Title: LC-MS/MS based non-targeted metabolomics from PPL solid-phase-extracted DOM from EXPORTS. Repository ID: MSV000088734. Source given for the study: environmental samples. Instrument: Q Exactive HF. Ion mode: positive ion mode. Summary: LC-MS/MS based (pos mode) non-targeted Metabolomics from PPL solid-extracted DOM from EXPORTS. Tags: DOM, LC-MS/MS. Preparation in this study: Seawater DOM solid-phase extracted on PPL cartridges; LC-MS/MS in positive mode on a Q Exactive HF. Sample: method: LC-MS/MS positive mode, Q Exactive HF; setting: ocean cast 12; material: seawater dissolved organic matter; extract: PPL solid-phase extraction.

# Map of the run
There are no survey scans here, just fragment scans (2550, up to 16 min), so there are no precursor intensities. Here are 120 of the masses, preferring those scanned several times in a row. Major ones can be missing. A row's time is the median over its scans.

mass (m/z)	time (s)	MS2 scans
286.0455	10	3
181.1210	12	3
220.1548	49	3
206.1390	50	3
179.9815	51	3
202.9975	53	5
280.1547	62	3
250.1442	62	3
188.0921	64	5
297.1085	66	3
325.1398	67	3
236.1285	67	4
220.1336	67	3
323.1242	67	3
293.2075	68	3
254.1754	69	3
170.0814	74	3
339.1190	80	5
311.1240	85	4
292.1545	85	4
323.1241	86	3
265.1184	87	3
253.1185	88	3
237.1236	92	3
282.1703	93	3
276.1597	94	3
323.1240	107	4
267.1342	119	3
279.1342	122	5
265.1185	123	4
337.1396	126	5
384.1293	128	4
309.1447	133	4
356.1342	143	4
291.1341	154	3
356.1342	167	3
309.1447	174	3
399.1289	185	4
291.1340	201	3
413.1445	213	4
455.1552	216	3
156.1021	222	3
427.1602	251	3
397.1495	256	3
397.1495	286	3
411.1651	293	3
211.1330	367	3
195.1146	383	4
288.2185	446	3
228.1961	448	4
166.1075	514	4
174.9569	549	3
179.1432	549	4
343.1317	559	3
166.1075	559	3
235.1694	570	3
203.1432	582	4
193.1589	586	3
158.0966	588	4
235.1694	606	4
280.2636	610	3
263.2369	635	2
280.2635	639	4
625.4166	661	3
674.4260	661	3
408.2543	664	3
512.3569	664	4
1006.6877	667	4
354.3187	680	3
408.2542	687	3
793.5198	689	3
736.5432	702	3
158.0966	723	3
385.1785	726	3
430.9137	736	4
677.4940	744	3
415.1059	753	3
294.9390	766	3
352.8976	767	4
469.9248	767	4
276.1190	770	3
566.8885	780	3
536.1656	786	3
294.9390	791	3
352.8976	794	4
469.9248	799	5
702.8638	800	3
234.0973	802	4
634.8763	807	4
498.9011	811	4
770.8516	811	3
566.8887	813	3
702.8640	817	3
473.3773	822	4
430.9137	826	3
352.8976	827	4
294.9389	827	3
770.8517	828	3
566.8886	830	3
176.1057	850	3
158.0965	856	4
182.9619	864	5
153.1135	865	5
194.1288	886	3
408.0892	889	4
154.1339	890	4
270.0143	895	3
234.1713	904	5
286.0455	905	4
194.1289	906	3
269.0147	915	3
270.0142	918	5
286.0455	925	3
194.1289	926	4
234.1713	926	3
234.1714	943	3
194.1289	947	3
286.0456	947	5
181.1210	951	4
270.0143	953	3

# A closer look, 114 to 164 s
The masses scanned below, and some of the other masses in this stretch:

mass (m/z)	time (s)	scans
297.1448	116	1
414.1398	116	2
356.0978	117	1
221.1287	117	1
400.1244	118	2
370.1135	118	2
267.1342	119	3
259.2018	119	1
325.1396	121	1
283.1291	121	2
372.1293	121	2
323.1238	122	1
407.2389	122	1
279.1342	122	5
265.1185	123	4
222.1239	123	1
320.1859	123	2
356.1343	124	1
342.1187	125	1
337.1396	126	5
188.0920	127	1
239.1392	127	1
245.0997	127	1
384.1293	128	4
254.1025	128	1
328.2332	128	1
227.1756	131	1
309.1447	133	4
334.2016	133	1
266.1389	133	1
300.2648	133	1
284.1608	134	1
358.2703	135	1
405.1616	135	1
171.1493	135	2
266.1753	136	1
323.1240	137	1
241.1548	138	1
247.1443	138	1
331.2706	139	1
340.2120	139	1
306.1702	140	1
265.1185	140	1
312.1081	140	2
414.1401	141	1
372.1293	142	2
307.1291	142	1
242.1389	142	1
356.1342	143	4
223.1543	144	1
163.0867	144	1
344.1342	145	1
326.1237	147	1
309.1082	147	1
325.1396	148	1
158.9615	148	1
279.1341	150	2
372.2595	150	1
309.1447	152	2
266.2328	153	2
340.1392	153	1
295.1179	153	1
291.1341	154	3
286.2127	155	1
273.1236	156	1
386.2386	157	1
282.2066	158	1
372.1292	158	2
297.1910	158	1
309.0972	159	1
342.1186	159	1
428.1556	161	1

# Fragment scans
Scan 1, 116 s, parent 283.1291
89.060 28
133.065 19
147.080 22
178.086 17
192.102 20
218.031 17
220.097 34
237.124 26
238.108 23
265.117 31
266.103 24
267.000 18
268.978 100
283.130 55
Tentative composition C13H19N2O5+. Estimated probability 0.55.
Assigned peaks: 89.060 C4H9O2+ | 133.065 C9H9O+ | 147.080 C10H11O+ | 178.086 C10H12NO2+ | 192.102 C11H14NO2+ loss of C2H5NO3 | 220.097 C12H14NO3+ loss of CH5NO2 | 237.124 C12H17N2O3+ loss of CH2O2 | 238.108 C12H16NO4+ loss of CH3NO | 266.103 C13H16NO5+ loss of NH3 | 283.130 C13H19N2O5+ precursor

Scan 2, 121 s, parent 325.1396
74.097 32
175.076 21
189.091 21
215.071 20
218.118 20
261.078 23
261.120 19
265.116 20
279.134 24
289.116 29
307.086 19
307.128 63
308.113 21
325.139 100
Composition C15H21N2O6+; not identified further. A better scan would help confirm this. Estimated probability 0.95.
Assigned peaks: 74.097 C4H12N+ | 175.076 C11H11O2+ | 189.091 C12H13O2+ | 215.071 C13H11O3+ | 218.118 C13H16NO2+ | 308.113 C15H18NO6+ loss of NH3 | 325.139 C15H21N2O6+ precursor

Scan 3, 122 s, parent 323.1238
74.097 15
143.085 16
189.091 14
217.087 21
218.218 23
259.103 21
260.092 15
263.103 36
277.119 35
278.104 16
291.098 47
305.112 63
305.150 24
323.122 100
Losses from the precursor: CH4O to 291.098, CH3NO to 278.104, CH2O2 to 277.119, C2H4O2 to 263.103. By mass alone: 74.097 C4H12N+.

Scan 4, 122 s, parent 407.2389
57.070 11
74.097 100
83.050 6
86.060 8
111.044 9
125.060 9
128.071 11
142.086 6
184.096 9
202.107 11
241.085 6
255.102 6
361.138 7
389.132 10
Candidate ion formulas, none certain: C18H35N2O8+, score 0.34. By mass alone: 142.086 C7H12NO2+, 125.060 C7H9O2+, 111.044 C6H7O2+, 86.060 C4H8NO+, 83.050 C5H7O+, 74.097 C4H12N+, 57.070 C4H9+.

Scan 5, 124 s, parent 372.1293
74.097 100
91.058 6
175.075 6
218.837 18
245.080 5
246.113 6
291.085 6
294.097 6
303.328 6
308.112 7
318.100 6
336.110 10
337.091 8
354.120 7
Tentative composition C16H22NO9+. Estimated probability 0.51.
Assigned peaks: 74.097 C4H12N+ | 175.075 C11H11O2+ | 246.113 C14H16NO3+ | 294.097 C14H16NO6+ loss of C2H6O3 | 336.110 C16H18NO7+ loss of 2 H2O | 354.120 C16H20NO8+ loss of H2O

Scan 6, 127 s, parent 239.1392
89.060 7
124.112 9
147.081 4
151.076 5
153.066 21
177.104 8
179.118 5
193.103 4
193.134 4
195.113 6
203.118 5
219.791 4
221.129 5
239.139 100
C12H19N2O3+; most likely C12H18N2O3 as [M+H]+. No structure assigned. Estimated probability 0.75.
Assigned peaks: 124.112 C8H14N+ | 147.081 C10H11O+ loss of C2H8N2O2 | 151.076 C9H11O2+ loss of C3H8N2O | 153.066 C7H9N2O2+ loss of C5H10O | 177.104 C10H13N2O+ loss of C2H6O2 | 179.118 C10H15N2O+ loss of C2H4O2 | 193.134 C11H17N2O+ loss of CH2O2 | 195.113 C10H15N2O2+ loss of C2H4O | 203.118 C12H15N2O+ loss of 2 H2O | 221.129 C12H17N2O2+ loss of H2O | 239.139 C12H19N2O3+ precursor

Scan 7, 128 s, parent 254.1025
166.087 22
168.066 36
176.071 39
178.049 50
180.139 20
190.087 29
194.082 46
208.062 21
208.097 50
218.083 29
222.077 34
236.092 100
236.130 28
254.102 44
Composition C12H16NO5+; not identified further. Estimated probability 1.00.
Assigned peaks: 166.087 C9H12NO2+ loss of C3H4O3 | 168.066 C8H10NO3+ loss of C4H6O2 | 176.071 C10H10NO2+ loss of C2H6O3 | 178.049 C9H8NO3+ loss of C3H8O2 | 190.087 C11H12NO2+ loss of CH2O2 + H2O | 194.082 C10H12NO3+ loss of C2H4O2 | 208.062 C10H10NO4+ loss of C2H6O | 208.097 C11H14NO3+ loss of CH2O2 | 218.083 C12H12NO3+ loss of 2 H2O | 222.077 C11H12NO4+ loss of CH4O | 236.092 C12H14NO4+ loss of H2O | 254.102 C12H16NO5+ precursor

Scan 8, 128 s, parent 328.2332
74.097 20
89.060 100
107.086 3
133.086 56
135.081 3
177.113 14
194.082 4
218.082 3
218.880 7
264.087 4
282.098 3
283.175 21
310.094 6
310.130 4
C14H34NO7+; most likely C14H30O7 as [M+NH4]+. No structure assigned. Estimated probability 0.89. Class: Organooxygen compounds.
Chance of each structure for C14H30O7 [M+NH4]+: CCOCCOCCOCCOCCOCCOCCO 0.48 | CCC(O)COCCOCCOCCOCCOCCO 0.03 | none of these 0.49
Assigned peaks: 89.060 C4H9O2+ | 133.086 C6H13O3+ | 177.113 C8H17O4+ | 283.175 C12H27O7+ loss of C2H7N

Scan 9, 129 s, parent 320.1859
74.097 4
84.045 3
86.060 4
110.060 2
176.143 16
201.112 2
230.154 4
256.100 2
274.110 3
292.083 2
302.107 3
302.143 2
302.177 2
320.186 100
Tentative composition C18H26NO4+. Estimated probability 0.69.
Assigned peaks: 74.097 C4H12N+ | 84.045 C4H6NO+ | 86.060 C4H8NO+ | 110.060 C6H8NO+ | 176.143 C12H18N+ | 201.112 C10H17O4+ | 230.154 C15H20NO+ loss of C3H6O3 | 302.177 C18H24NO3+ loss of H2O | 320.186 C18H26NO4+ precursor

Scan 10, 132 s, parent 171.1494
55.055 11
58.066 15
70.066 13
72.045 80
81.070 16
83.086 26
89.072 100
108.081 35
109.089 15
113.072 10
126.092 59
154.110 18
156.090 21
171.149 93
C9H19N2O+; most likely C9H18N2O as [M+H]+. No structure assigned. Estimated probability 0.84.
Chance of each structure for C9H18N2O [M+H]+: 3-Cyclohexyl-1,1-dimethylurea, CN(C)C(=O)NC1CCCCC1 0.15 | none of these 0.85
Assigned peaks: 55.055 C4H7+ | 58.066 C3H8N+ | 70.066 C4H8N+ | 72.045 C3H6NO+ loss of C6H13N | 81.070 C6H9+ loss of C3H10N2O | 83.086 C6H11+ loss of C3H8N2O | 89.072 C3H9N2O+ loss of C6H10 | 108.081 C7H10N+ | 113.072 C5H9N2O+ loss of C4H10 | 126.092 C7H12NO+ loss of C2H7N | 171.149 C9H19N2O+ precursor

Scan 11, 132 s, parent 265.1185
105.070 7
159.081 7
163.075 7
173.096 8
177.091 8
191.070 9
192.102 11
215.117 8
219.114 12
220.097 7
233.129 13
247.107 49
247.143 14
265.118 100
Composition C13H17N2O4+; not identified further. Estimated probability 0.98.
Assigned peaks: 105.070 C8H9+ | 159.081 C11H11O+ | 163.075 C10H11O2+ | 173.096 C12H13O+ loss of CH4N2O3 | 177.091 C11H13O2+ loss of C2H4N2O2 | 192.102 C11H14NO2+ loss of C2H3NO2 | 219.114 C12H15N2O2+ loss of CH2O2 | 220.097 C12H14NO3+ loss of CH3NO | 265.118 C13H17N2O4+ precursor

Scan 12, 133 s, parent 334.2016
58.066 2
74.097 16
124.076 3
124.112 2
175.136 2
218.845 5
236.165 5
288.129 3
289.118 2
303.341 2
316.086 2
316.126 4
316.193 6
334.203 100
C19H28NO4+; most likely C19H27NO4 as [M+H]+. No structure assigned. Estimated probability 0.90.
Chance of each structure for C19H27NO4 [M+H]+: Drotebanol, COc1ccc2c(c1OC)C13CCN(C)C(C2)C1(O)CCC(O)C3 0.49 | CCC12CC(=O)CCC1(O)C(NC)Cc1ccc(OC)c(OC)c12 0.04 | none of these 0.47
Assigned peaks: 58.066 C3H8N+ | 74.097 C4H12N+ | 124.076 C7H10NO+ | 124.112 C8H14N+ | 175.136 C12H17N+• | 236.165 C14H22NO2+ loss of C5H6O2 | 316.193 C19H26NO3+ loss of H2O | 334.203 C19H28NO4+ precursor

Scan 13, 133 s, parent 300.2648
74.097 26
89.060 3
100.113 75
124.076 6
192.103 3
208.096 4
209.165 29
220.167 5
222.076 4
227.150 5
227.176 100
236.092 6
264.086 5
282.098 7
Candidate ion formulas, none certain: C16H34N3O2+, score 0.28. By mass alone: 100.113 C6H14N+, 74.097 C4H12N+.

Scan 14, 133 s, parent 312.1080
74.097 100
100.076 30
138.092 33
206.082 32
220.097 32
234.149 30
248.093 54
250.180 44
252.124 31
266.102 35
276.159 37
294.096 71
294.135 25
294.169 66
C14H18NO7+; most likely C14H17NO7 as [M+H]+. No structure assigned. Estimated probability 0.81.
Assigned peaks: 74.097 C4H12N+ | 100.076 C5H10NO+ | 138.092 C8H12NO+ | 206.082 C11H12NO3+ | 220.097 C12H14NO3+ loss of C2H4O4 | 248.093 C13H14NO4+ loss of CH2O2 + H2O

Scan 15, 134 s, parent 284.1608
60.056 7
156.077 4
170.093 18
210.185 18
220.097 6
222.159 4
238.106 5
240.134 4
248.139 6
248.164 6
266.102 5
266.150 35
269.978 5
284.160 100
Losses from the precursor: H2O to 266.150. By mass alone: 170.093 C7H12N3O2+.

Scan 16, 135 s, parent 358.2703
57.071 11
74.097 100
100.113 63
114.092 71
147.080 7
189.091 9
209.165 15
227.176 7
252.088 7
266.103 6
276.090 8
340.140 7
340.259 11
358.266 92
Candidate ion formulas, none certain: C18H36N3O4+, score 0.92. The first would be C18H35N3O4 as [M+H]+. Assuming C18H36N3O4+: assigned product ions: 227.176 C12H23N2O2+, 209.165 C12H21N2O+, 189.091 C12H13O2+, 147.080 C10H11O+, 114.092 C6H12NO+, 100.113 C6H14N+, 74.097 C4H12N+, 57.071 C4H9+.

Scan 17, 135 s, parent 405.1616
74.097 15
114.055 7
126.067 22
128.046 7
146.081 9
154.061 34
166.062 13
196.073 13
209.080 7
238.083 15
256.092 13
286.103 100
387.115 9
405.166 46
Candidate ion formulas, none certain: C15H25N4O9+, score 0.27. By mass alone: 154.061 C6H8N3O2+, 146.081 C6H12NO3+, 126.067 C5H8N3O+, 114.055 C5H8NO2+.

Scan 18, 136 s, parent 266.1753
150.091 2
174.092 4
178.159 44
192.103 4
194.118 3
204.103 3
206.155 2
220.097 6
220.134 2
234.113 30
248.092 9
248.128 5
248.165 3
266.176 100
Composition C15H24NO3+; not identified further.

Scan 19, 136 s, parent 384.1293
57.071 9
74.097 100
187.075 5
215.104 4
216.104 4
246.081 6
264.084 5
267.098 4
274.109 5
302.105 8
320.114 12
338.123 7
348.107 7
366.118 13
Tentative composition C17H22NO9+. A better scan would help confirm this. Estimated probability 0.82.
Assigned peaks: 57.071 C4H9+ | 74.097 C4H12N+ | 274.109 C15H16NO4+ | 320.114 C16H18NO6+ loss of CH2O2 + H2O | 366.118 C17H20NO8+ loss of H2O

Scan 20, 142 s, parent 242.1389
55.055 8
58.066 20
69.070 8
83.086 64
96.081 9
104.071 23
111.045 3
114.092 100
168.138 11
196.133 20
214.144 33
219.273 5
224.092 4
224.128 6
Composition C12H20NO4+; not identified further. A better scan would help confirm this. Estimated probability 0.97.
Assigned peaks: 55.055 C4H7+ | 58.066 C3H8N+ | 69.070 C5H9+ | 83.086 C6H11+ | 96.081 C6H10N+ | 104.071 C4H10NO2+ | 114.092 C6H12NO+ | 168.138 C10H18NO+ loss of C2H2O3 | 196.133 C11H18NO2+ loss of CH2O2 | 214.144 C11H20NO3+ loss of CO | 224.128 C12H18NO3+ loss of H2O

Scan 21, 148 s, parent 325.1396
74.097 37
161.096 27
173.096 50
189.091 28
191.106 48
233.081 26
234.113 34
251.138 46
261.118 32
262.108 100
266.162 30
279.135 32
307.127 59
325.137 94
Losses from the precursor: CH2O2 to 279.135. By mass alone: 173.096 C12H13O+, 161.096 C11H13O+, 74.097 C4H12N+.

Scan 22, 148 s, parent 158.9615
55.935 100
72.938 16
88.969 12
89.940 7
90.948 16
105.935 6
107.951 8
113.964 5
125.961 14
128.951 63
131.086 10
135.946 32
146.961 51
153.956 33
Reads as salt cluster ion. Estimated probability 0.80.

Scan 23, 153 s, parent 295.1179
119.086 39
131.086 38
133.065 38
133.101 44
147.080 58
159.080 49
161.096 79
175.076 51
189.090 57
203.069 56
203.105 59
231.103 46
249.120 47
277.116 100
C15H19O6+; most likely C15H18O6 as [M+H]+. No structure assigned. Estimated probability 0.94.
Assigned peaks: 119.086 C9H11+ | 131.086 C10H11+ | 133.065 C9H9O+ | 133.101 C10H13+ | 147.080 C10H11O+ | 159.080 C11H11O+ | 161.096 C11H13O+ | 175.076 C11H11O2+ | 231.103 C14H15O3+ loss of CH2O2 + H2O

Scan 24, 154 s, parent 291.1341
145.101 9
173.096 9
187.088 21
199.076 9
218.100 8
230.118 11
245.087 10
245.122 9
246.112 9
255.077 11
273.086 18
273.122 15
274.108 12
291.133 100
Composition C15H19N2O4+; not identified further. A better scan would help confirm this. Estimated probability 0.91.
Assigned peaks: 145.101 C11H13+ | 173.096 C12H13O+ | 187.088 C11H11N2O+ | 199.076 C13H11O2+ loss of C2H8N2O2 | 230.118 C14H16NO2+ loss of CH3NO2 | 274.108 C15H16NO4+ loss of NH3 | 291.133 C15H19N2O4+ precursor

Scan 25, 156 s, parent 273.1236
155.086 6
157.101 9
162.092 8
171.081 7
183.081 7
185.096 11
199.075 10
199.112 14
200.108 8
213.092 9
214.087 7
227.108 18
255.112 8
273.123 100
Composition C15H17N2O3+; not identified further. Estimated probability 0.93.
Assigned peaks: 155.086 C12H11+ | 157.101 C12H13+ | 162.092 C10H12NO+ | 171.081 C12H11O+ | 183.081 C13H11O+ loss of C2H6N2O2 | 185.096 C13H13O+ loss of C2H4N2O2 | 199.075 C13H11O2+ loss of C2H6N2O | 199.112 C14H15O+ loss of CH2N2O2 | 200.108 C13H14NO+ loss of C2H3NO2 | 213.092 C14H13O2+ loss of CH4N2O | 214.087 C13H12NO2+ loss of C2H5NO | 273.123 C15H17N2O3+ precursor

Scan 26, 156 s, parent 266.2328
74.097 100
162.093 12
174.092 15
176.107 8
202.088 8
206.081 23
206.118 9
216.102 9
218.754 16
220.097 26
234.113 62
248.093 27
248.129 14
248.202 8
Tentative composition C13H32NO4+. This spectrum alone may not be enough to confirm it.

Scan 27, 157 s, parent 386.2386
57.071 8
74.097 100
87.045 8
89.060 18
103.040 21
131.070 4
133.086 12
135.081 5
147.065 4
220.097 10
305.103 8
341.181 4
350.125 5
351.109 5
Tentative composition C16H36NO9+. Estimated probability 0.84.
Assigned peaks: 57.071 C4H9+ | 87.045 C4H7O2+ | 89.060 C4H9O2+ | 103.040 C4H7O3+ | 133.086 C6H13O3+ | 135.081 C9H11O+

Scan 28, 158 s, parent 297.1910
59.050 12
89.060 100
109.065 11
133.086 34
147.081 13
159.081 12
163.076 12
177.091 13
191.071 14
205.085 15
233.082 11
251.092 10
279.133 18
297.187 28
C13H29O7+; most likely C13H28O7 as [M+H]+. No structure assigned. Estimated probability 0.92.
Assigned peaks: 59.050 C3H7O+ | 89.060 C4H9O2+ | 109.065 C7H9O+ | 133.086 C6H13O3+ | 147.081 C10H11O+ | 159.081 C11H11O+ | 163.076 C10H11O2+

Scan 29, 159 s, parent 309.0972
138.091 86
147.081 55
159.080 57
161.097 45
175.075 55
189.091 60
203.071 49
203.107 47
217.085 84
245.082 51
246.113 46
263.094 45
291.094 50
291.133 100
C15H17O7+; most likely C15H16O7 as [M+H]+. No structure assigned. Estimated probability 0.89.
Assigned peaks: 147.081 C10H11O+ | 159.080 C11H11O+ | 161.097 C11H13O+ | 175.075 C11H11O2+ | 189.091 C12H13O2+ | 203.071 C12H11O3+ | 203.107 C13H15O2+ | 245.082 C14H13O4+ loss of CH2O2 + H2O

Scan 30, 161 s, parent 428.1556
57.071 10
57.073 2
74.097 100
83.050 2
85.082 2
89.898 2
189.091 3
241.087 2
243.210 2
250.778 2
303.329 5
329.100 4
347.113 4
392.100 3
Tentative composition C19H26NO10+. Another ion of the same compound would help confirm this. Estimated probability 0.57.
Assigned peaks: 57.071 C4H9+ | 347.113 C18H19O7+

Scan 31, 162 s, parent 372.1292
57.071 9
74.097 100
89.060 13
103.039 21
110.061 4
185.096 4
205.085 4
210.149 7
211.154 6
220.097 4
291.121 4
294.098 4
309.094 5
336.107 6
Tentative composition C16H22NO9+. Estimated probability 0.60.
Assigned peaks: 57.071 C4H9+ | 74.097 C4H12N+ | 89.060 C4H9O2+ | 103.039 C4H7O3+ | 110.061 C6H8NO+ | 210.149 C12H20NO2+ | 220.097 C12H14NO3+ | 294.098 C14H16NO6+ loss of C2H6O3

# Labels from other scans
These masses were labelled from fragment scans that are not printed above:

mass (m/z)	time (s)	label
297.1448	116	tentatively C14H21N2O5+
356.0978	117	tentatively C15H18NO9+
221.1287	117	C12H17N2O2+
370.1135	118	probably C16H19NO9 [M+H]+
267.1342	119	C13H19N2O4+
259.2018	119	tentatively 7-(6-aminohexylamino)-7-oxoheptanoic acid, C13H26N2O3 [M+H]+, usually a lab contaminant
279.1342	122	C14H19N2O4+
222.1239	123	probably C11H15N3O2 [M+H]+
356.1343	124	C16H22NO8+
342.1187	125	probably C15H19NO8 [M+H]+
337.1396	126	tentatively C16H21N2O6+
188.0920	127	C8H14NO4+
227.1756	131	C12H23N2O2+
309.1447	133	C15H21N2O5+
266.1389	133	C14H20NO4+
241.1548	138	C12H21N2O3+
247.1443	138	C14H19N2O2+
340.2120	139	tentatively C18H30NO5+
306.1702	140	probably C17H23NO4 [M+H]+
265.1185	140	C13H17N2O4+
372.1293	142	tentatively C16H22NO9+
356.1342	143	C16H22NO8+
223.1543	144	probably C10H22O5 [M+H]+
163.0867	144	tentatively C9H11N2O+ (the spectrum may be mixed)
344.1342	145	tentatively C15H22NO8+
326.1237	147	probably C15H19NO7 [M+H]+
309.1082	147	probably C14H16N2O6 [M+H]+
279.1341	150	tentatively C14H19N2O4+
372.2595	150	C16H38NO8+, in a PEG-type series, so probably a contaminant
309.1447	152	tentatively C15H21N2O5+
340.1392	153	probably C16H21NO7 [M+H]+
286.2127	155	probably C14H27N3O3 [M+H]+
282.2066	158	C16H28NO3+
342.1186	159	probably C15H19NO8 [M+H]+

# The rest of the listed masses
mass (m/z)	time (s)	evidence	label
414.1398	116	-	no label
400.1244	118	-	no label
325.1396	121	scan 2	probably C15H21N2O6+
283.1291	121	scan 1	tentatively C13H19N2O5+
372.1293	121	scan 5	tentatively C16H22NO9+
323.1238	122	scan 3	no label
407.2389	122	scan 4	no label
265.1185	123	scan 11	C13H17N2O4+
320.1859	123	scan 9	tentatively C18H26NO4+
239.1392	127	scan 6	probably C12H18N2O3 [M+H]+
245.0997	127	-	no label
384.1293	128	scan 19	tentatively C17H22NO9+
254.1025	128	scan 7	C12H16NO5+
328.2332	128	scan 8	probably C14H30O7 [M+NH4]+, in a PEG-type series, so probably a contaminant
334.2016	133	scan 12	probably C19H27NO4 [M+H]+
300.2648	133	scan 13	no label
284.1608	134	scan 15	no label
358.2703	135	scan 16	no label
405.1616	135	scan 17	no label
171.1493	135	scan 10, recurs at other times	probably C9H18N2O [M+H]+ (perhaps background, or a peak's tail)
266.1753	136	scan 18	probably C15H24NO3+
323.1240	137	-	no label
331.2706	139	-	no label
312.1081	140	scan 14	probably C14H17NO7 [M+H]+
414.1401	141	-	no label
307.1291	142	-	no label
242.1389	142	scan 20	probably C12H20NO4+
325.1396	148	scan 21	no label
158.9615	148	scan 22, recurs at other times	probably a salt cluster ion (perhaps background, or a peak's tail)
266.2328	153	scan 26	tentatively C13H32NO4+
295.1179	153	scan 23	probably C15H18O6 [M+H]+
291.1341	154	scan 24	probably C15H19N2O4+
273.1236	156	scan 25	C15H17N2O3+
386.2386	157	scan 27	tentatively C16H36NO9+
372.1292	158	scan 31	tentatively C16H22NO9+
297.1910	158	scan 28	probably C13H28O7 [M+H]+
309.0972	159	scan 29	probably C15H16O7 [M+H]+
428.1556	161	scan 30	tentatively C19H26NO10+